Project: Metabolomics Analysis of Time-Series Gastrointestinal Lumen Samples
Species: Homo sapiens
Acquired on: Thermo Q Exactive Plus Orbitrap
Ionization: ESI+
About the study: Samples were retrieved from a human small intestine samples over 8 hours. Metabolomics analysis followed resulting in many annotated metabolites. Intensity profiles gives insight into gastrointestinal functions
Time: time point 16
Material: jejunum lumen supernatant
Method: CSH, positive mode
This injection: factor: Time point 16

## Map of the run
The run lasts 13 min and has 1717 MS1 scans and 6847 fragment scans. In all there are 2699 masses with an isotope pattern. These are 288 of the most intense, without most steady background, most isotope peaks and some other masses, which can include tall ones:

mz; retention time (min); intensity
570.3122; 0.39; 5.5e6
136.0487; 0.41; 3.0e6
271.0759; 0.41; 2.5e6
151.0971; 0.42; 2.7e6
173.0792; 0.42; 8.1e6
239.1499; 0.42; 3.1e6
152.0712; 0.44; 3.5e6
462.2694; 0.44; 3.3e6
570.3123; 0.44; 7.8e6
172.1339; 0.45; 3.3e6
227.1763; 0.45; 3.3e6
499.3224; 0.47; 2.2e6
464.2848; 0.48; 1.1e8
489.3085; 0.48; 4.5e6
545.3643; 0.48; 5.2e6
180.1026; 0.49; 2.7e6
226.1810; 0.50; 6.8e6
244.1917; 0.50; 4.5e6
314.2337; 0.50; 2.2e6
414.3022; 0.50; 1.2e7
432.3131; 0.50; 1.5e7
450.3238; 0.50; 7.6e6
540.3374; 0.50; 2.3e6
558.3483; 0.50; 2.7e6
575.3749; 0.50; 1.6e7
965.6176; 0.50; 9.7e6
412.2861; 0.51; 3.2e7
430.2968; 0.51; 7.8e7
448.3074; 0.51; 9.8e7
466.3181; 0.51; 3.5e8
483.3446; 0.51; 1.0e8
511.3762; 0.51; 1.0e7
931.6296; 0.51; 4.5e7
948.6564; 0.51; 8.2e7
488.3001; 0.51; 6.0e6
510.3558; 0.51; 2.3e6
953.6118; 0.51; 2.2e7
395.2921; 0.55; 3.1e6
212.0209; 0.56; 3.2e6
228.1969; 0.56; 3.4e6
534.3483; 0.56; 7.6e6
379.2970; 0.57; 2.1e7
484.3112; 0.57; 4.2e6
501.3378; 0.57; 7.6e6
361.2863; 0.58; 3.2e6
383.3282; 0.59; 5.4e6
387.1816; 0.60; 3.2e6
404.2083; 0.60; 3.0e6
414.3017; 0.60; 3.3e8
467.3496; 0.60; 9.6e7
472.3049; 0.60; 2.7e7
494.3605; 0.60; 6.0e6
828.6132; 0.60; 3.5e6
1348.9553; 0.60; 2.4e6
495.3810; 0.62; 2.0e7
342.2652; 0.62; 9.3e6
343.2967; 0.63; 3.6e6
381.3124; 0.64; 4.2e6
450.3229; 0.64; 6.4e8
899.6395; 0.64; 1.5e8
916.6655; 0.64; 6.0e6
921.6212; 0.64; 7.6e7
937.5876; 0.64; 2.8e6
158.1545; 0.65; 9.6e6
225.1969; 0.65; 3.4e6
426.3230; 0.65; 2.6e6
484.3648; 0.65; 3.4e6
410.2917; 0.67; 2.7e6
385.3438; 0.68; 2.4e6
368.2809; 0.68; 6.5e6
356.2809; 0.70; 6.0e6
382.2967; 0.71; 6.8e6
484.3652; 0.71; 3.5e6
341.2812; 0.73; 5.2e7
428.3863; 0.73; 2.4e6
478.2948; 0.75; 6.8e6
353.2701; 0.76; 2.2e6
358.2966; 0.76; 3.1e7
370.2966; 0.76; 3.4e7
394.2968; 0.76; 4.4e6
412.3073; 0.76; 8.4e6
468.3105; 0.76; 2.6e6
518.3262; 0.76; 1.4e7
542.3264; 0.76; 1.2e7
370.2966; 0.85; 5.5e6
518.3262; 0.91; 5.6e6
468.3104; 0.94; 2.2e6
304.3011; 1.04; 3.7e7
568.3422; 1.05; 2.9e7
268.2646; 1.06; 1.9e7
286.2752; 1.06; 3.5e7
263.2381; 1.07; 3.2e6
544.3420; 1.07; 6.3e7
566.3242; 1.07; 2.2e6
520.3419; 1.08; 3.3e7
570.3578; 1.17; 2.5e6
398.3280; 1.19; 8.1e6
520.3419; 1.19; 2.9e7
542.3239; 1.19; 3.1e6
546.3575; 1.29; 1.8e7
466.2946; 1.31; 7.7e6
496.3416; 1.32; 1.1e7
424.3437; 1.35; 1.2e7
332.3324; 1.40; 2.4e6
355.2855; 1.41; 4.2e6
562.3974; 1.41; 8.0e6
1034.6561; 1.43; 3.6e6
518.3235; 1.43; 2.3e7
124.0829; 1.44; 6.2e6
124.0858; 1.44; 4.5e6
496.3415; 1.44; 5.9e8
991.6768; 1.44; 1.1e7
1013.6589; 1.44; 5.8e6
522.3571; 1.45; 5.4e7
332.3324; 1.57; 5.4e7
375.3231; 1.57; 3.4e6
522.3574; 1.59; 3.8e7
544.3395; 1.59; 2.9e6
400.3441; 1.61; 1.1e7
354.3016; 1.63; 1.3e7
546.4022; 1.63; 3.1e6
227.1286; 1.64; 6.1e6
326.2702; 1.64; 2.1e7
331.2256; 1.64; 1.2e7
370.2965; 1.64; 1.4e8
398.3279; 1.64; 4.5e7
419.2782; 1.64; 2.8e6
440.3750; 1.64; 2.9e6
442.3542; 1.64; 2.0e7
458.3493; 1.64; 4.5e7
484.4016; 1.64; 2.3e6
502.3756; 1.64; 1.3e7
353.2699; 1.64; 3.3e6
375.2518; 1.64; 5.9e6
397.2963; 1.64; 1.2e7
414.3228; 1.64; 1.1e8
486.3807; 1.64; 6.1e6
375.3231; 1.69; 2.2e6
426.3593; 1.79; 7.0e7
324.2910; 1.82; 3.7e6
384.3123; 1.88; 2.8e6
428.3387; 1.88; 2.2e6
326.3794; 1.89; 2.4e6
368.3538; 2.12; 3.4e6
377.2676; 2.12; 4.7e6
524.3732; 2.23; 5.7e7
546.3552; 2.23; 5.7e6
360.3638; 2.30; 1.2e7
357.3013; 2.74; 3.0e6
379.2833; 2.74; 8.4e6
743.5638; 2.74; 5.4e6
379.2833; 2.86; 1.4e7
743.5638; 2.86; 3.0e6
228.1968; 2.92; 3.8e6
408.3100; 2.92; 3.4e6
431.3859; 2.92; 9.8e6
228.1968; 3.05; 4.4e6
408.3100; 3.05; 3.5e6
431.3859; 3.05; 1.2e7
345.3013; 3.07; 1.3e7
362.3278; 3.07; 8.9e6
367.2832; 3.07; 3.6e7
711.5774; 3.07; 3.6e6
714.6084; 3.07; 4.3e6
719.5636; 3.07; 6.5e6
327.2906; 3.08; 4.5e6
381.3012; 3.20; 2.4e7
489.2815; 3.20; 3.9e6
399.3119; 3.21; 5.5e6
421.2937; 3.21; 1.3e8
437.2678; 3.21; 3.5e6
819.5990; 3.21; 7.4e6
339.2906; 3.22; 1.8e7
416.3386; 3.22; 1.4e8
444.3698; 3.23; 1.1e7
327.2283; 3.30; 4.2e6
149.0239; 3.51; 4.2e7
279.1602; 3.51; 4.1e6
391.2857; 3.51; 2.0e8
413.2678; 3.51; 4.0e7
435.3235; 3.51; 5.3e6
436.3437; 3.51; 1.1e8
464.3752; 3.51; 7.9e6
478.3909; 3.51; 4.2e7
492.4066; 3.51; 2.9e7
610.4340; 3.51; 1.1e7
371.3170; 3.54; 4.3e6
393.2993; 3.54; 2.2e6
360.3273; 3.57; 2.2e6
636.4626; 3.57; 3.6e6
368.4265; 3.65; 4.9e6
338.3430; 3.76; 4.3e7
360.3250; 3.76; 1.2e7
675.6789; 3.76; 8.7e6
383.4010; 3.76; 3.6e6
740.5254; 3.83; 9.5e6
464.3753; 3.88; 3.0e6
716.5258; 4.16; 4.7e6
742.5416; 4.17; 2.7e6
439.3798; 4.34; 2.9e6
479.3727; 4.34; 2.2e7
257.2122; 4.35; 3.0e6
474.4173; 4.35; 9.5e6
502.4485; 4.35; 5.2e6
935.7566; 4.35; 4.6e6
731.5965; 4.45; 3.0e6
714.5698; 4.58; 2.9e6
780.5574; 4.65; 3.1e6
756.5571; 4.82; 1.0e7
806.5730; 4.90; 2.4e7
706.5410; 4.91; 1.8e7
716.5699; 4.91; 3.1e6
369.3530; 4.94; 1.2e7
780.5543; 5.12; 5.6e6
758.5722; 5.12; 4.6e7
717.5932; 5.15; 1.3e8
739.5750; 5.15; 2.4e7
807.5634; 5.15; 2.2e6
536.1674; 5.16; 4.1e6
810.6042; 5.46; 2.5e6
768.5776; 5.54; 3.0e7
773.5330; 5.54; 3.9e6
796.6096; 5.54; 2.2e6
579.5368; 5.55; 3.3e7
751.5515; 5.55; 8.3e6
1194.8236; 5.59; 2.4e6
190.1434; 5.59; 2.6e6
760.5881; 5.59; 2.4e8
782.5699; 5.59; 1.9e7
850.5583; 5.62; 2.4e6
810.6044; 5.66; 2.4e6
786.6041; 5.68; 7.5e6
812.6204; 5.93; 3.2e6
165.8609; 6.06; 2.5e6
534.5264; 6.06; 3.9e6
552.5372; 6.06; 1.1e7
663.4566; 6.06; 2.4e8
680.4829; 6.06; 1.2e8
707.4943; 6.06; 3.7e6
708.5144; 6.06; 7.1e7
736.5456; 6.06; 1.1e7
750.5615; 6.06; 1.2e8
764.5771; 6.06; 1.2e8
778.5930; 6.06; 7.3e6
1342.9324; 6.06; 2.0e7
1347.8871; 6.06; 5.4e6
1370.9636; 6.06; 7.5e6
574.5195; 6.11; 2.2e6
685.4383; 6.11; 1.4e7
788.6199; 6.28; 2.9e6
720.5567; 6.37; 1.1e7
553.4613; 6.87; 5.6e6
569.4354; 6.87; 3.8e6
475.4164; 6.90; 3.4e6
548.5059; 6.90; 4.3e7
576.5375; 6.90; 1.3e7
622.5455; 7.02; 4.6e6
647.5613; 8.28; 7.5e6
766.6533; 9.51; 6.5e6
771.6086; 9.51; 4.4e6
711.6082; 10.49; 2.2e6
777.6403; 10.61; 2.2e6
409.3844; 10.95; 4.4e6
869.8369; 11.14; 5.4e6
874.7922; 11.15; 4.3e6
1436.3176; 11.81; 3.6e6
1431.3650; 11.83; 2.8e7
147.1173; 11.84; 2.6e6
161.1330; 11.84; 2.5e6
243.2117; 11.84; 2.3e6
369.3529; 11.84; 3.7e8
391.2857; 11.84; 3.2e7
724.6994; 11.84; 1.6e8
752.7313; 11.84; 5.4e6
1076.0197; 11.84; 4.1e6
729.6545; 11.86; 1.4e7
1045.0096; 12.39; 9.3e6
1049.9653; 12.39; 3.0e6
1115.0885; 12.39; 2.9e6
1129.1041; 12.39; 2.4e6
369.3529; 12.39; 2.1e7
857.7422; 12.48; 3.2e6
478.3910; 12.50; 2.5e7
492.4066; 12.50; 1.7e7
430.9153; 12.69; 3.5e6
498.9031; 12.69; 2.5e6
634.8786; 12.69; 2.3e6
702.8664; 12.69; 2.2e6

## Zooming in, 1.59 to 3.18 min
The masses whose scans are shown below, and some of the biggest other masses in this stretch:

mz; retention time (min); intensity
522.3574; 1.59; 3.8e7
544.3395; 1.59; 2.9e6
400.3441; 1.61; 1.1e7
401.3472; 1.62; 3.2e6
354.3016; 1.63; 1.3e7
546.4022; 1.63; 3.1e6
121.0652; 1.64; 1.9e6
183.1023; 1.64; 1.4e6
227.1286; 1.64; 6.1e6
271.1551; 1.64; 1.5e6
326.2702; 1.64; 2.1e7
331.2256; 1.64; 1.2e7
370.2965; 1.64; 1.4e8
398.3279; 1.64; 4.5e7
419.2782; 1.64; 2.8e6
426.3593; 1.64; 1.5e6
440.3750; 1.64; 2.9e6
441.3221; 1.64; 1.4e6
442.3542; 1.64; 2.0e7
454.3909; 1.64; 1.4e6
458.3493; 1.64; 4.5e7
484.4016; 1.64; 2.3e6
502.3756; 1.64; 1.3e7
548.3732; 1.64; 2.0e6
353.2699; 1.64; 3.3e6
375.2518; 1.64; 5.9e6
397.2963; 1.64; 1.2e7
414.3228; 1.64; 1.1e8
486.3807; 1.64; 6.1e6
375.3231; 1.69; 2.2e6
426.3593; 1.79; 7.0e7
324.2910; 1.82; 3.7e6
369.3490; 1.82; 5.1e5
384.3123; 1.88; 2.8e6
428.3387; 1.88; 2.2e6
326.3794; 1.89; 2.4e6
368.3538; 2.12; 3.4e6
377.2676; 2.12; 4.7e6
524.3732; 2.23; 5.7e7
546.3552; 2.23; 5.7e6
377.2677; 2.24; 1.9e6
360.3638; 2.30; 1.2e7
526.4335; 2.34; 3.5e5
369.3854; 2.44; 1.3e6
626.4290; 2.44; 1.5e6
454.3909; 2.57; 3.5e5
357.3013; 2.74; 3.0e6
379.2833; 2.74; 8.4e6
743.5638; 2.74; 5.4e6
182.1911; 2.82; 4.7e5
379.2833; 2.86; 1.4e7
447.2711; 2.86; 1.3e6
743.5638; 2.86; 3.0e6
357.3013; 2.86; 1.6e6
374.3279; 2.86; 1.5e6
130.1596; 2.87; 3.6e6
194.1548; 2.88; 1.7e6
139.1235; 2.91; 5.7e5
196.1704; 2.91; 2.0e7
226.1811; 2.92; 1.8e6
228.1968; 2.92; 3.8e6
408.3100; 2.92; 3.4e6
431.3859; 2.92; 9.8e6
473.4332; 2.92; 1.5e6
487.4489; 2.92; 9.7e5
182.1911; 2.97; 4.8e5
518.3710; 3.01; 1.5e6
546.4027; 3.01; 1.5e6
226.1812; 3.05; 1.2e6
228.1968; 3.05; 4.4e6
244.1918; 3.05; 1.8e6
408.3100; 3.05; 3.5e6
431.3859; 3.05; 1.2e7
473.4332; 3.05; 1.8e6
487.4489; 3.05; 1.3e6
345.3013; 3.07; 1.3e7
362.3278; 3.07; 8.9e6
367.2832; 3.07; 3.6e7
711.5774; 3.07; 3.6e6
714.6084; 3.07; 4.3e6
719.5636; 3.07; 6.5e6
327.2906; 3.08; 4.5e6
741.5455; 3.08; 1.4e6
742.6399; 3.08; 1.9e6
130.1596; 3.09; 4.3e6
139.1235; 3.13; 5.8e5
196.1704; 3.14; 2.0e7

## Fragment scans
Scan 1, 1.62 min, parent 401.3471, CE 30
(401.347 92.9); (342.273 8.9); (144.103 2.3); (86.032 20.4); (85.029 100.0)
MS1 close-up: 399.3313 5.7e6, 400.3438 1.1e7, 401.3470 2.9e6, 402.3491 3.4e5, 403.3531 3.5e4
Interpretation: Composition C23H46NO4+; not identified further. Likely class: Fatty Acyls. What was isolated is the M+1 isotope of that ion.

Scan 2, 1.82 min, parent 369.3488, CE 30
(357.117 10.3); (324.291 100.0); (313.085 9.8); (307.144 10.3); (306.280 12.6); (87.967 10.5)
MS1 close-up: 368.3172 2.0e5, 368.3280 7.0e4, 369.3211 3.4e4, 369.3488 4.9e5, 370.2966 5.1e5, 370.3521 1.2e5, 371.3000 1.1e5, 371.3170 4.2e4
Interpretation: Ion formula probably C22H45N2O2+.
Annotated peaks: 306.280 C20H36NO+; 324.291 C20H38NO2+

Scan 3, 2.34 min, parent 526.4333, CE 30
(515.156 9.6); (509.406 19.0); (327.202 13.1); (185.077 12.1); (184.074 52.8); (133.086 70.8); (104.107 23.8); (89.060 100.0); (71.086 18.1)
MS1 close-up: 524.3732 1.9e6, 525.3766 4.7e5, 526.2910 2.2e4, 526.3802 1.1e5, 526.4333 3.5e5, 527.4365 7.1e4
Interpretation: Neutral losses: NH3 to 509.406. Small ions: 133.086 C6H13O3+, 104.107 C5H14NO+, 89.060 C4H9O2+, 71.086 C5H11+. Possible markers: 133.086 (polyethylene glycol unit), 104.107 (choline), 89.060 (polyethylene glycol unit).

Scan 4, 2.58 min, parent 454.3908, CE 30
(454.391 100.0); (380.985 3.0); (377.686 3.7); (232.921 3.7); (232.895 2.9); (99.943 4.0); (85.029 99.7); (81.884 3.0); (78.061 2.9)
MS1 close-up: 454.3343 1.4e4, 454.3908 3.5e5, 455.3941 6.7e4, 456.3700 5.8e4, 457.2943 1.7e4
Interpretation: Ion formula probably C27H52NO4+.
Annotated peaks: 85.029 C4H5O2+; 454.391 precursor

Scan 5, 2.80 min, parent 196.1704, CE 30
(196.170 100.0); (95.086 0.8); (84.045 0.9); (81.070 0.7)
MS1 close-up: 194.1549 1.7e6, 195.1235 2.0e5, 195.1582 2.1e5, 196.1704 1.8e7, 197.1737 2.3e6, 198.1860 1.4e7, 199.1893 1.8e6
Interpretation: Composition C12H22NO+; not identified further.
Annotated peaks: 81.070 C6H9+; 84.045 C4H6NO+; 95.086 C7H11+; 196.170 precursor

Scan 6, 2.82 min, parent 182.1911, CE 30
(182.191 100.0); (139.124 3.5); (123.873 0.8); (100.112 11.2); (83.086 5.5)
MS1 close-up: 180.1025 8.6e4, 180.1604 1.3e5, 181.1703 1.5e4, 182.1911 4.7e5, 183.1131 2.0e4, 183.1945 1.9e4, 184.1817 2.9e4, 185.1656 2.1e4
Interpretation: Composition C12H24N+; not identified further.
Annotated peaks: 83.086 C6H11+; 100.112 C6H14N+; 182.191 precursor

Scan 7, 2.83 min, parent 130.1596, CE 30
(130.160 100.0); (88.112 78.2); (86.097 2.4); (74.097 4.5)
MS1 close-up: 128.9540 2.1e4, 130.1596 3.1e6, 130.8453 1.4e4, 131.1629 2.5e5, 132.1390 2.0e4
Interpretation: Composition C8H20N+; not identified further.
Annotated peaks: 74.097 C4H12N+; 88.112 C5H14N+; 130.160 precursor

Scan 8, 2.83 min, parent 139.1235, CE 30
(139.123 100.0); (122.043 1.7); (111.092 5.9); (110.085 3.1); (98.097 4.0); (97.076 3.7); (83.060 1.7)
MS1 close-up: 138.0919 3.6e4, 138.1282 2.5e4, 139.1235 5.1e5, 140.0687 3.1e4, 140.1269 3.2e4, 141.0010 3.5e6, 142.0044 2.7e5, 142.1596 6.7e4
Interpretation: Composition C8H15N2+; not identified further.
Annotated peaks: 83.060 C4H7N2+; 97.076 C5H9N2+; 98.097 C6H12N+; 111.092 C6H11N2+; 139.123 precursor

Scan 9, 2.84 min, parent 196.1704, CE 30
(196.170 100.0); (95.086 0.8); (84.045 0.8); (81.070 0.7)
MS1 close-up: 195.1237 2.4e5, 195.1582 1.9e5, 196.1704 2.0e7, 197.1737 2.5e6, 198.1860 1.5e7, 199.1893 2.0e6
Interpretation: Composition C12H22NO+; not identified further.
Annotated peaks: 81.070 C6H9+; 84.045 C4H6NO+; 95.086 C7H11+; 196.170 precursor

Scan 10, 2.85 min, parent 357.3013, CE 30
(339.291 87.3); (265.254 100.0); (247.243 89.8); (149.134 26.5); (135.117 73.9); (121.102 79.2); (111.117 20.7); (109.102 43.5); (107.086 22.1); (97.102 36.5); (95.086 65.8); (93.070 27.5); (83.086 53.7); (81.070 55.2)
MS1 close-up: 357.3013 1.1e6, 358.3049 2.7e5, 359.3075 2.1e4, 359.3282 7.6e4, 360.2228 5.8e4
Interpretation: C21H40O4, seen as [M+H]+: MG 18:1. The chain is known only by its carbons and double bonds. Compound class: monoacylglycerol.
Annotated peaks: 81.070 C6H9+; 83.086 C6H11+; 93.070 C7H9+; 95.086 C7H11+; 97.102 C7H13+; 107.086 C8H11+; 109.102 C8H13+; 111.117 C8H15+; 121.102 C9H13+; 135.117 C10H15+; 149.134 C11H17+; 247.243 C18H31+; 265.254 C18H33O+; 339.291 C21H39O3+

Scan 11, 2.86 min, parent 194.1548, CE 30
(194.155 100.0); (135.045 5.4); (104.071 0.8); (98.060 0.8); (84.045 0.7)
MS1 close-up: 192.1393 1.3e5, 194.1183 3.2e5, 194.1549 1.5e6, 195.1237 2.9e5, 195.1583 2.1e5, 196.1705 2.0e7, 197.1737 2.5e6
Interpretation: Ion formula probably C12H20NO+. This spectrum alone may not be enough to confirm it.

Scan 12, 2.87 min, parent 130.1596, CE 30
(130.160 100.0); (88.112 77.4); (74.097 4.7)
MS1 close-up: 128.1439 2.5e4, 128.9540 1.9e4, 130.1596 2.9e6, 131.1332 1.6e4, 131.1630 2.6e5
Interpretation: Composition C8H20N+; not identified further. Likely class: Organonitrogen compounds.
Annotated peaks: 74.097 C4H12N+; 88.112 C5H14N+; 130.160 precursor

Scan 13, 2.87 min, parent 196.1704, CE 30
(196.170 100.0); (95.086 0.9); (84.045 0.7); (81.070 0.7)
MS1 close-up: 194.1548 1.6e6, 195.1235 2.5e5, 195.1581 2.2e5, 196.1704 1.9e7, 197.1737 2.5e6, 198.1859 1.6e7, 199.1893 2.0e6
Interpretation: Composition C12H22NO+; not identified further.
Annotated peaks: 81.070 C6H9+; 84.045 C4H6NO+; 95.086 C7H11+; 196.170 precursor

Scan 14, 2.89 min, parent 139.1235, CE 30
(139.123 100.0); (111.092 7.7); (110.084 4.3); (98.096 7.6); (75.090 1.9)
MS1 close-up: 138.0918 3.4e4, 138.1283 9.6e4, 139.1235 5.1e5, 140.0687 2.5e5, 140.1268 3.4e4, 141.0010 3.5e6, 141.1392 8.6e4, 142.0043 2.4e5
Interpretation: Composition C8H15N2+; not identified further.
Annotated peaks: 98.096 C6H12N+; 111.092 C6H11N2+; 139.123 precursor

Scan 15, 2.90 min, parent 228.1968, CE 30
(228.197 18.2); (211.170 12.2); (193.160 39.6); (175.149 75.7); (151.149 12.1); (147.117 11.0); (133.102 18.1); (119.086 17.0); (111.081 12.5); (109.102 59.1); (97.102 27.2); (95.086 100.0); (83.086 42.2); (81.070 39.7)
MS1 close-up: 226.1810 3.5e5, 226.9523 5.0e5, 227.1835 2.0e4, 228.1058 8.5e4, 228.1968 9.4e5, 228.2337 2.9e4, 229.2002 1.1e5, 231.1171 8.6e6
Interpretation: Composition C13H26NO2+; not identified further. Likely class: Fatty Acyls.
Annotated peaks: 81.070 C6H9+; 83.086 C6H11+; 95.086 C7H11+; 97.102 C7H13+; 109.102 C8H13+; 111.081 C7H11O+; 119.086 C9H11+; 133.102 C10H13+; 147.117 C11H15+; 151.149 C11H19+; 175.149 C13H19+; 193.160 C13H21O+; 211.170 C13H23O2+; 228.197 precursor

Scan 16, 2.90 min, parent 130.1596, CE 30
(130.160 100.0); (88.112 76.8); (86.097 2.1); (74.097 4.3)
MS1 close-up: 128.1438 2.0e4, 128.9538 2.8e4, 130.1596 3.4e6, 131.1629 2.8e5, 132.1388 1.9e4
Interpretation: Composition C8H20N+; not identified further.
Annotated peaks: 74.097 C4H12N+; 88.112 C5H14N+; 130.160 precursor

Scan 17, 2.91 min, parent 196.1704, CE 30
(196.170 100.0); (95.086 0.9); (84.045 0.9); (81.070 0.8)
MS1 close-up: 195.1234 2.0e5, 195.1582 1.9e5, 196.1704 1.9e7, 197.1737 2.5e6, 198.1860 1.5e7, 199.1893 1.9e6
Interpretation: Composition C12H22NO+; not identified further.
Annotated peaks: 81.070 C6H9+; 84.045 C4H6NO+; 95.086 C7H11+; 196.170 precursor

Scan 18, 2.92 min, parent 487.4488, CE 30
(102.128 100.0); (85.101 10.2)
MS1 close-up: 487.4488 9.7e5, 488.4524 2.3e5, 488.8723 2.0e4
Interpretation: Formula only (level 4): ion C28H59N2O4+; adduct uncertain.
Annotated peaks: 85.101 C6H13+; 102.128 C6H16N+

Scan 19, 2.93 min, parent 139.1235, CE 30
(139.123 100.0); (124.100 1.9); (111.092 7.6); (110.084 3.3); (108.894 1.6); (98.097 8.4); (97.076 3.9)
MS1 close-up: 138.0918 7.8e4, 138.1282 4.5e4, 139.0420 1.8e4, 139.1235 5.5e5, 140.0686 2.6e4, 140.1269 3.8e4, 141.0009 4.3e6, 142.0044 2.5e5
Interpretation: Composition C8H15N2+; not identified further.
Annotated peaks: 97.076 C5H9N2+; 98.097 C6H12N+; 111.092 C6H11N2+; 139.123 precursor

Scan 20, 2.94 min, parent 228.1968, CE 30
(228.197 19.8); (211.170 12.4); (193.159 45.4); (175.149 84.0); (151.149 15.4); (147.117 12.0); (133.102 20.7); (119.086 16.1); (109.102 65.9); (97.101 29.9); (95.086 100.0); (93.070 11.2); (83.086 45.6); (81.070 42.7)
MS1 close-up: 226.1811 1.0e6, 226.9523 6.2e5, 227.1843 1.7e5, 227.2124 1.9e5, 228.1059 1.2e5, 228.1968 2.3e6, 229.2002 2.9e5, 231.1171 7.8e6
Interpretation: Composition C13H26NO2+; not identified further.
Annotated peaks: 81.070 C6H9+; 83.086 C6H11+; 93.070 C7H9+; 95.086 C7H11+; 97.101 C7H13+; 109.102 C8H13+; 119.086 C9H11+; 133.102 C10H13+; 147.117 C11H15+; 151.149 C11H19+; 175.149 C13H19+; 193.159 C13H21O+; 211.170 C13H23O2+; 228.197 precursor

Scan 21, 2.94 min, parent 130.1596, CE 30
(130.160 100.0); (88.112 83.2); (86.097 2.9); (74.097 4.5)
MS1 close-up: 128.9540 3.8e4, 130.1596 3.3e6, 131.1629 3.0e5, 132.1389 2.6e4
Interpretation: Composition C8H20N+; not identified further. Likely class: Organonitrogen compounds.
Annotated peaks: 74.097 C4H12N+; 88.112 C5H14N+; 130.160 precursor

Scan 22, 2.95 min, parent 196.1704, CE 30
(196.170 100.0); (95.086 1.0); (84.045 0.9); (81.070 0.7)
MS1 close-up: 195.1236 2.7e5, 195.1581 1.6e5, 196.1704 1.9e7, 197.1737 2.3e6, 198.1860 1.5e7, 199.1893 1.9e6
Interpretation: Composition C12H22NO+; not identified further.
Annotated peaks: 81.070 C6H9+; 84.045 C4H6NO+; 95.086 C7H11+; 196.170 precursor

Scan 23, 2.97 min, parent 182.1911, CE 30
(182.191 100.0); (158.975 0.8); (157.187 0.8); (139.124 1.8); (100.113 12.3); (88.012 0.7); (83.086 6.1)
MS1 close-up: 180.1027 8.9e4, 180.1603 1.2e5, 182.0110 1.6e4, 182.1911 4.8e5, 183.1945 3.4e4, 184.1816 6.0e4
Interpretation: Composition C12H24N+; not identified further.
Annotated peaks: 83.086 C6H11+; 100.113 C6H14N+; 182.191 precursor

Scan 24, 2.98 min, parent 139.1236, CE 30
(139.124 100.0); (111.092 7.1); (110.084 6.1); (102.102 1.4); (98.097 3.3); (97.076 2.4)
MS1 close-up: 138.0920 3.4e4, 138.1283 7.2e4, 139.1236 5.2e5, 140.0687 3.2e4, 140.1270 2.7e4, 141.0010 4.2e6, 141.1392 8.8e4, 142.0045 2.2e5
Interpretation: Composition C8H15N2+; not identified further.
Annotated peaks: 97.076 C5H9N2+; 98.097 C6H12N+; 111.092 C6H11N2+; 139.124 precursor

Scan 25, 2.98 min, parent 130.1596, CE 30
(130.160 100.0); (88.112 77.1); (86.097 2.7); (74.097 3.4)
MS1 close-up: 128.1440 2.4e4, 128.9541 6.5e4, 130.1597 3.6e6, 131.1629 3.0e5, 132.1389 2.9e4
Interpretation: Composition C8H20N+; not identified further.
Annotated peaks: 74.097 C4H12N+; 88.112 C5H14N+; 130.160 precursor

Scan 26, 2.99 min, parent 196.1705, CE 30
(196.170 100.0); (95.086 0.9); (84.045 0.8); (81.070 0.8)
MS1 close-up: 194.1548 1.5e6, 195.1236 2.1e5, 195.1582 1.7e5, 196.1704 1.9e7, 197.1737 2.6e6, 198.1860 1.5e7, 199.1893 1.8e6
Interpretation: Composition C12H22NO+; not identified further.
Annotated peaks: 81.070 C6H9+; 84.045 C4H6NO+; 95.086 C7H11+; 196.170 precursor

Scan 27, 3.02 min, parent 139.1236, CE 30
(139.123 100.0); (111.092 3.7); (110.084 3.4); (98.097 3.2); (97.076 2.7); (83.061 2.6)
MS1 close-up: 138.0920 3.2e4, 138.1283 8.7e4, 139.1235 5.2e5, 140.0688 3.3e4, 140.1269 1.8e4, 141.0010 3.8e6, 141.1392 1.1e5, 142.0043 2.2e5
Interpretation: Composition C8H15N2+; not identified further.
Annotated peaks: 83.061 C4H7N2+; 97.076 C5H9N2+; 98.097 C6H12N+; 111.092 C6H11N2+; 139.123 precursor

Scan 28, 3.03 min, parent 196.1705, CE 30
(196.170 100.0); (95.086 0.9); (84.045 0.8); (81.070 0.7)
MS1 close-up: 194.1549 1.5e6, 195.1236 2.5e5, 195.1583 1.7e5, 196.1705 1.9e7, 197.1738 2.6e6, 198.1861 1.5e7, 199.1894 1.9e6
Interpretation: Composition C12H22NO+; not identified further.
Annotated peaks: 81.070 C6H9+; 84.045 C4H6NO+; 95.086 C7H11+; 196.170 precursor

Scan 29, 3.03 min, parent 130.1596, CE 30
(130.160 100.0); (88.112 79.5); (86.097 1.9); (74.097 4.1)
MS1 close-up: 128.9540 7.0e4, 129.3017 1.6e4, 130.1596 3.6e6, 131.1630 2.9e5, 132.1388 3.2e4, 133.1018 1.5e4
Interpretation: Composition C8H20N+; not identified further. Likely class: Organonitrogen compounds.
Annotated peaks: 74.097 C4H12N+; 88.112 C5H14N+; 130.160 precursor

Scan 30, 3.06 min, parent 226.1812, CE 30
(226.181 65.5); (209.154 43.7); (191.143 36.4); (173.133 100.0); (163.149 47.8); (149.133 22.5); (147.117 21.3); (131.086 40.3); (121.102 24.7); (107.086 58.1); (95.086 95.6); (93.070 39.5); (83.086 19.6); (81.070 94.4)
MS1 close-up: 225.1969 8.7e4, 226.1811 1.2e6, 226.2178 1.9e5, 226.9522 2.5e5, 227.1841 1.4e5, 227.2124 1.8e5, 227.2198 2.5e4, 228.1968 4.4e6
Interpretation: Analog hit: Brassylic acid | O=C(O)CCCCCCCCCCCC(=O)O | [M+H-H2O]+ | delta -0.9840 | +HN -O. That gives C13H24NO2+. Suggests O replaced by NH (such as acid to amide). Treat the relationship as a lead only.
Annotated peaks: 81.070 C6H9+; 83.086 C6H11+; 93.070 C7H9+; 95.086 C7H11+; 107.086 C8H11+; 121.102 C9H13+; 131.086 C10H11+; 147.117 C11H15+; 149.133 C11H17+; 163.149 C12H19+; 173.133 C13H17+; 191.143 C13H19O+; 209.154 C13H21O2+; 226.181 precursor

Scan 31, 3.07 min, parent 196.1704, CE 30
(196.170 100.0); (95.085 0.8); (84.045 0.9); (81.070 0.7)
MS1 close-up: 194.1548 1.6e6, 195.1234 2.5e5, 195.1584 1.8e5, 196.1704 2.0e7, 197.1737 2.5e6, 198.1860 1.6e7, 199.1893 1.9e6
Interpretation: Composition C12H22NO+; not identified further.
Annotated peaks: 81.070 C6H9+; 84.045 C4H6NO+; 95.085 C7H11+; 196.170 precursor

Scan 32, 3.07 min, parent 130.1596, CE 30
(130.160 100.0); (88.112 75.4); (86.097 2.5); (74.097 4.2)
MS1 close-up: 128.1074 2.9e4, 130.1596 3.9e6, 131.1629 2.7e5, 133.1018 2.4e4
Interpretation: Composition C8H20N+; not identified further. Likely class: Organonitrogen compounds.
Annotated peaks: 74.097 C4H12N+; 88.112 C5H14N+; 130.160 precursor

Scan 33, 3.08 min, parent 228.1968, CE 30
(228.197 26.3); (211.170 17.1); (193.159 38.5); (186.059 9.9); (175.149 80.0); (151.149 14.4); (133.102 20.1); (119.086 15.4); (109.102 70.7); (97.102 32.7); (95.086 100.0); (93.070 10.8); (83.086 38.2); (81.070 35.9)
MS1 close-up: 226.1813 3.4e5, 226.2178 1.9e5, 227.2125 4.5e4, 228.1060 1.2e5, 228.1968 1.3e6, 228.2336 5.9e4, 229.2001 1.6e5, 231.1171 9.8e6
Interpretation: Composition C13H26NO2+; not identified further.
Annotated peaks: 81.070 C6H9+; 83.086 C6H11+; 93.070 C7H9+; 95.086 C7H11+; 97.102 C7H13+; 109.102 C8H13+; 119.086 C9H11+; 133.102 C10H13+; 151.149 C11H19+; 175.149 C13H19+; 193.159 C13H21O+; 211.170 C13H23O2+; 228.197 precursor

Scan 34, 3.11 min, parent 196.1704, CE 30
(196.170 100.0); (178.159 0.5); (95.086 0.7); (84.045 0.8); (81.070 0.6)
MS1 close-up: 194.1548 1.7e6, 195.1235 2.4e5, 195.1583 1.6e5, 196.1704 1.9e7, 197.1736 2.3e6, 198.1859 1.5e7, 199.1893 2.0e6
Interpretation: Composition C12H22NO+; not identified further.
Annotated peaks: 81.070 C6H9+; 84.045 C4H6NO+; 95.086 C7H11+; 178.159 C12H20N+; 196.170 precursor

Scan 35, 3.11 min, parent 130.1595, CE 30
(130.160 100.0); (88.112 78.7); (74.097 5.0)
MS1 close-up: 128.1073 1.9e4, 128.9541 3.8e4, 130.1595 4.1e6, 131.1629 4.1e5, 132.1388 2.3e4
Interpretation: Composition C8H20N+; not identified further. Likely class: Organonitrogen compounds.
Annotated peaks: 74.097 C4H12N+; 88.112 C5H14N+; 130.160 precursor

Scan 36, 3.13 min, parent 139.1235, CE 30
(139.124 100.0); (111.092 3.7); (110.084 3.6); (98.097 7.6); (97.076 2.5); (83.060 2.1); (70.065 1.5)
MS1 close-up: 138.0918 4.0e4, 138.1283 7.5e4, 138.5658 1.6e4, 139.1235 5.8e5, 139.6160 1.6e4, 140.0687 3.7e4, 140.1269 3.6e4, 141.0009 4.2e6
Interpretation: Composition C8H15N2+; not identified further.
Annotated peaks: 70.065 C4H8N+; 83.060 C4H7N2+; 97.076 C5H9N2+; 98.097 C6H12N+; 111.092 C6H11N2+; 139.124 precursor

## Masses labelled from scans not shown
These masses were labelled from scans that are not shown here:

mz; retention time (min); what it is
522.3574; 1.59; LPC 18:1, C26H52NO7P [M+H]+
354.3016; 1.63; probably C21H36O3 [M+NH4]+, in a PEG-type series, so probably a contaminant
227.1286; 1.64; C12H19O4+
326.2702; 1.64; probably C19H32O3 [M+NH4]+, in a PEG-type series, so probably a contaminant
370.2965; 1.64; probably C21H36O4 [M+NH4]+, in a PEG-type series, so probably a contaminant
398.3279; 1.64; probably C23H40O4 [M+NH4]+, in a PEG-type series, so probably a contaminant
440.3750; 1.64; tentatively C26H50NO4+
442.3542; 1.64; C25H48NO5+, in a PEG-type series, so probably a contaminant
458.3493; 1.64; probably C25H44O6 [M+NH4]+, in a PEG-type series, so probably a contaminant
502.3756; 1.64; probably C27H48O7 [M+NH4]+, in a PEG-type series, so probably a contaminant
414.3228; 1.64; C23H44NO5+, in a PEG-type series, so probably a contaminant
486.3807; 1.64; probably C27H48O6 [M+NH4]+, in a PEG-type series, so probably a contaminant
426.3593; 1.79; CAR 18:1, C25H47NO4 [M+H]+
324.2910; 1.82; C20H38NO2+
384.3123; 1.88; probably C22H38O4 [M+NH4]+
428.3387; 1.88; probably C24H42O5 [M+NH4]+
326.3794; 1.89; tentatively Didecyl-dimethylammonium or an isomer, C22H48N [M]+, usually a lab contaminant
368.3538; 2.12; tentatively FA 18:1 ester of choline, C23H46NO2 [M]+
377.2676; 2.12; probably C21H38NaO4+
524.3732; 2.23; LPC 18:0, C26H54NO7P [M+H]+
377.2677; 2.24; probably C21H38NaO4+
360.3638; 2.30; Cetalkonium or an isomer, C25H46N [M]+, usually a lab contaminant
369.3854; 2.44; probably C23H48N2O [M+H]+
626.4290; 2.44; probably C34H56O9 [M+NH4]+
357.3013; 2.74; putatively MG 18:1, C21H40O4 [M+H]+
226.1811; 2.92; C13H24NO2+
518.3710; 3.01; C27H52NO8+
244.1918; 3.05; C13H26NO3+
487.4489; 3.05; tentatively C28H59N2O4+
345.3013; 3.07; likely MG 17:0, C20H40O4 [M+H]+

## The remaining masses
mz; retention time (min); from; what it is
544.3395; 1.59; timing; probably [M+Na]+ of the molecule that gives 522.3574 (LPC 18:1)
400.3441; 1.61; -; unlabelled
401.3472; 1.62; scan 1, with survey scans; probably an isotope peak of 400.3441
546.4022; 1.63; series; likely a PEG-type polymer or detergent, in a series with steps of C2H4O
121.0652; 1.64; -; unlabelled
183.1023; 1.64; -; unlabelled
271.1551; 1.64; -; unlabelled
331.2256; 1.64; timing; probably [M+Na]+ of the molecule that gives 326.2702 (C19H32O3), in a PEG-type series, so probably a contaminant
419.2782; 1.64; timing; probably [M+Na]+ of the molecule that gives 414.3228 (C23H40O5), in a PEG-type series, so probably a contaminant
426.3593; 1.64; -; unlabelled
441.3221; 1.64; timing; probably [M+H]+ of the molecule that gives 458.3493 (C25H44O6), in a PEG-type series, so probably a contaminant
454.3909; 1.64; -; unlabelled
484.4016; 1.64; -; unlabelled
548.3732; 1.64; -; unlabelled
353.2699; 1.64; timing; probably [M+H]+ of the molecule that gives 370.2965 (C21H36O4), in a PEG-type series, so probably a contaminant
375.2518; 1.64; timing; probably [M+Na]+ of the molecule that gives 370.2965 (C21H36O4), in a PEG-type series, so probably a contaminant
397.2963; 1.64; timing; probably [M+H]+ of the molecule that gives 414.3228 (C23H40O5), in a PEG-type series, so probably a contaminant
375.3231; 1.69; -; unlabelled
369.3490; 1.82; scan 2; tentatively C22H45N2O2+
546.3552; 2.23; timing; probably [M+Na]+ of the molecule that gives 524.3732 (LPC 18:0)
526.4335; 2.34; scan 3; unlabelled
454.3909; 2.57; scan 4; tentatively C27H52NO4+
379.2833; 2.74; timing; probably [M+Na]+ of the molecule that gives 357.3013 (putatively MG 18:1)
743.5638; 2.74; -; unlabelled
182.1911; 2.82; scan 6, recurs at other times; C12H24N+ (perhaps background, or a peak's tail)
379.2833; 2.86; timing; probably [M+Na]+ of the molecule that gives 357.3013 (putatively MG 18:1)
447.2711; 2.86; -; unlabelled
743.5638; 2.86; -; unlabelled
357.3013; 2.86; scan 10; putatively MG 18:1, C21H40O4 [M+H]+
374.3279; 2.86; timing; probably [M+NH4]+ of the molecule that gives 357.3013 (putatively MG 18:1)
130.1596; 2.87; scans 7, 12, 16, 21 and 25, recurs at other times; C8H20N+ (perhaps background, or a peak's tail)
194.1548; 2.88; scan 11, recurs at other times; tentatively C12H20NO+ (perhaps background, or a peak's tail)
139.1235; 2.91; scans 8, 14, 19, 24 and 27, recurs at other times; C8H15N2+ (perhaps background, or a peak's tail)
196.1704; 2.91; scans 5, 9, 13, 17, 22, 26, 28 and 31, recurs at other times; C12H22NO+ (perhaps background, or a peak's tail)
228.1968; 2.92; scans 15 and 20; C13H26NO2+
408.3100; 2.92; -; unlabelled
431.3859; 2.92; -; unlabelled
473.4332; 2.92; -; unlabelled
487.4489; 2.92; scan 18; C28H59N2O4+
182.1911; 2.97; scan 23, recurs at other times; C12H24N+ (perhaps background, or a peak's tail)
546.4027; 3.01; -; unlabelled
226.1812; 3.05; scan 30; C13H24NO2+
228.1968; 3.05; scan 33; C13H26NO2+
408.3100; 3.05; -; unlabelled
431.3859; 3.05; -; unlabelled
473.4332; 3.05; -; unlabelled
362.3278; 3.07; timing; probably [M+NH4]+ of the molecule that gives 345.3013 (likely MG 17:0)
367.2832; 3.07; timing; probably [M+Na]+ of the molecule that gives 345.3013 (likely MG 17:0)
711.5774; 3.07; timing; probably [2M+Na]+ of the molecule that gives 345.3013 (likely MG 17:0)
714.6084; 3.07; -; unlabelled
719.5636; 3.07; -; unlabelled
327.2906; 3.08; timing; probably [M+H-H2O]+ of the molecule that gives 345.3013 (likely MG 17:0)
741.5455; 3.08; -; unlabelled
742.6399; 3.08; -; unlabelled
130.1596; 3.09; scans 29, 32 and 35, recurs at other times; C8H20N+ (perhaps background, or a peak's tail)
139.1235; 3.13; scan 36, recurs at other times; C8H15N2+ (perhaps background, or a peak's tail)
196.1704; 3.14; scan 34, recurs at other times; C12H22NO+ (perhaps background, or a peak's tail)

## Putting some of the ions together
- At 1.59 min, 2 masses probably come from one molecule, LPC 18:1 (C26H52NO7P): 522.3574 [M+H]+ and 544.3395 [M+Na]+.
- At 1.64 min, 3 masses probably come from one molecule, C21H36O4, in a PEG-type series, so probably a contaminant: 370.2965 [M+NH4]+, 353.2699 [M+H]+ and 375.2518 [M+Na]+.
- At 1.64 min, 2 masses probably come from one molecule, C25H44O6, in a PEG-type series, so probably a contaminant: 458.3493 [M+NH4]+ and 441.3221 [M+H]+.
- At 1.64 min, 2 masses probably come from one molecule, C19H32O3, in a PEG-type series, so probably a contaminant: 326.2702 [M+NH4]+ and 331.2256 [M+Na]+.
- At 1.64 min, 3 masses probably come from one molecule, C23H40O5, in a PEG-type series, so probably a contaminant: 414.3228 [M+NH4]+, 397.2963 [M+H]+ and 419.2782 [M+Na]+.
- At 2.23 min, 2 masses probably come from one molecule, LPC 18:0 (C26H54NO7P): 524.3732 [M+H]+ and 546.3552 [M+Na]+.
- At 2.74 min, 2 masses probably come from one molecule, putatively MG 18:1 (C21H40O4): 357.3013 [M+H]+ and 379.2833 [M+Na]+.
- At 2.86 min, 3 masses probably come from one molecule, putatively MG 18:1 (C21H40O4): 357.3013 [M+H]+, 379.2833 [M+Na]+ and 374.3279 [M+NH4]+.
- At 3.07 min, 5 masses probably come from one molecule, likely MG 17:0 (C20H40O4): 345.3013 [M+H]+, 367.2832 [M+Na]+, 362.3278 [M+NH4]+, 327.2906 [M+H-H2O]+ and 711.5774 [2M+Na]+.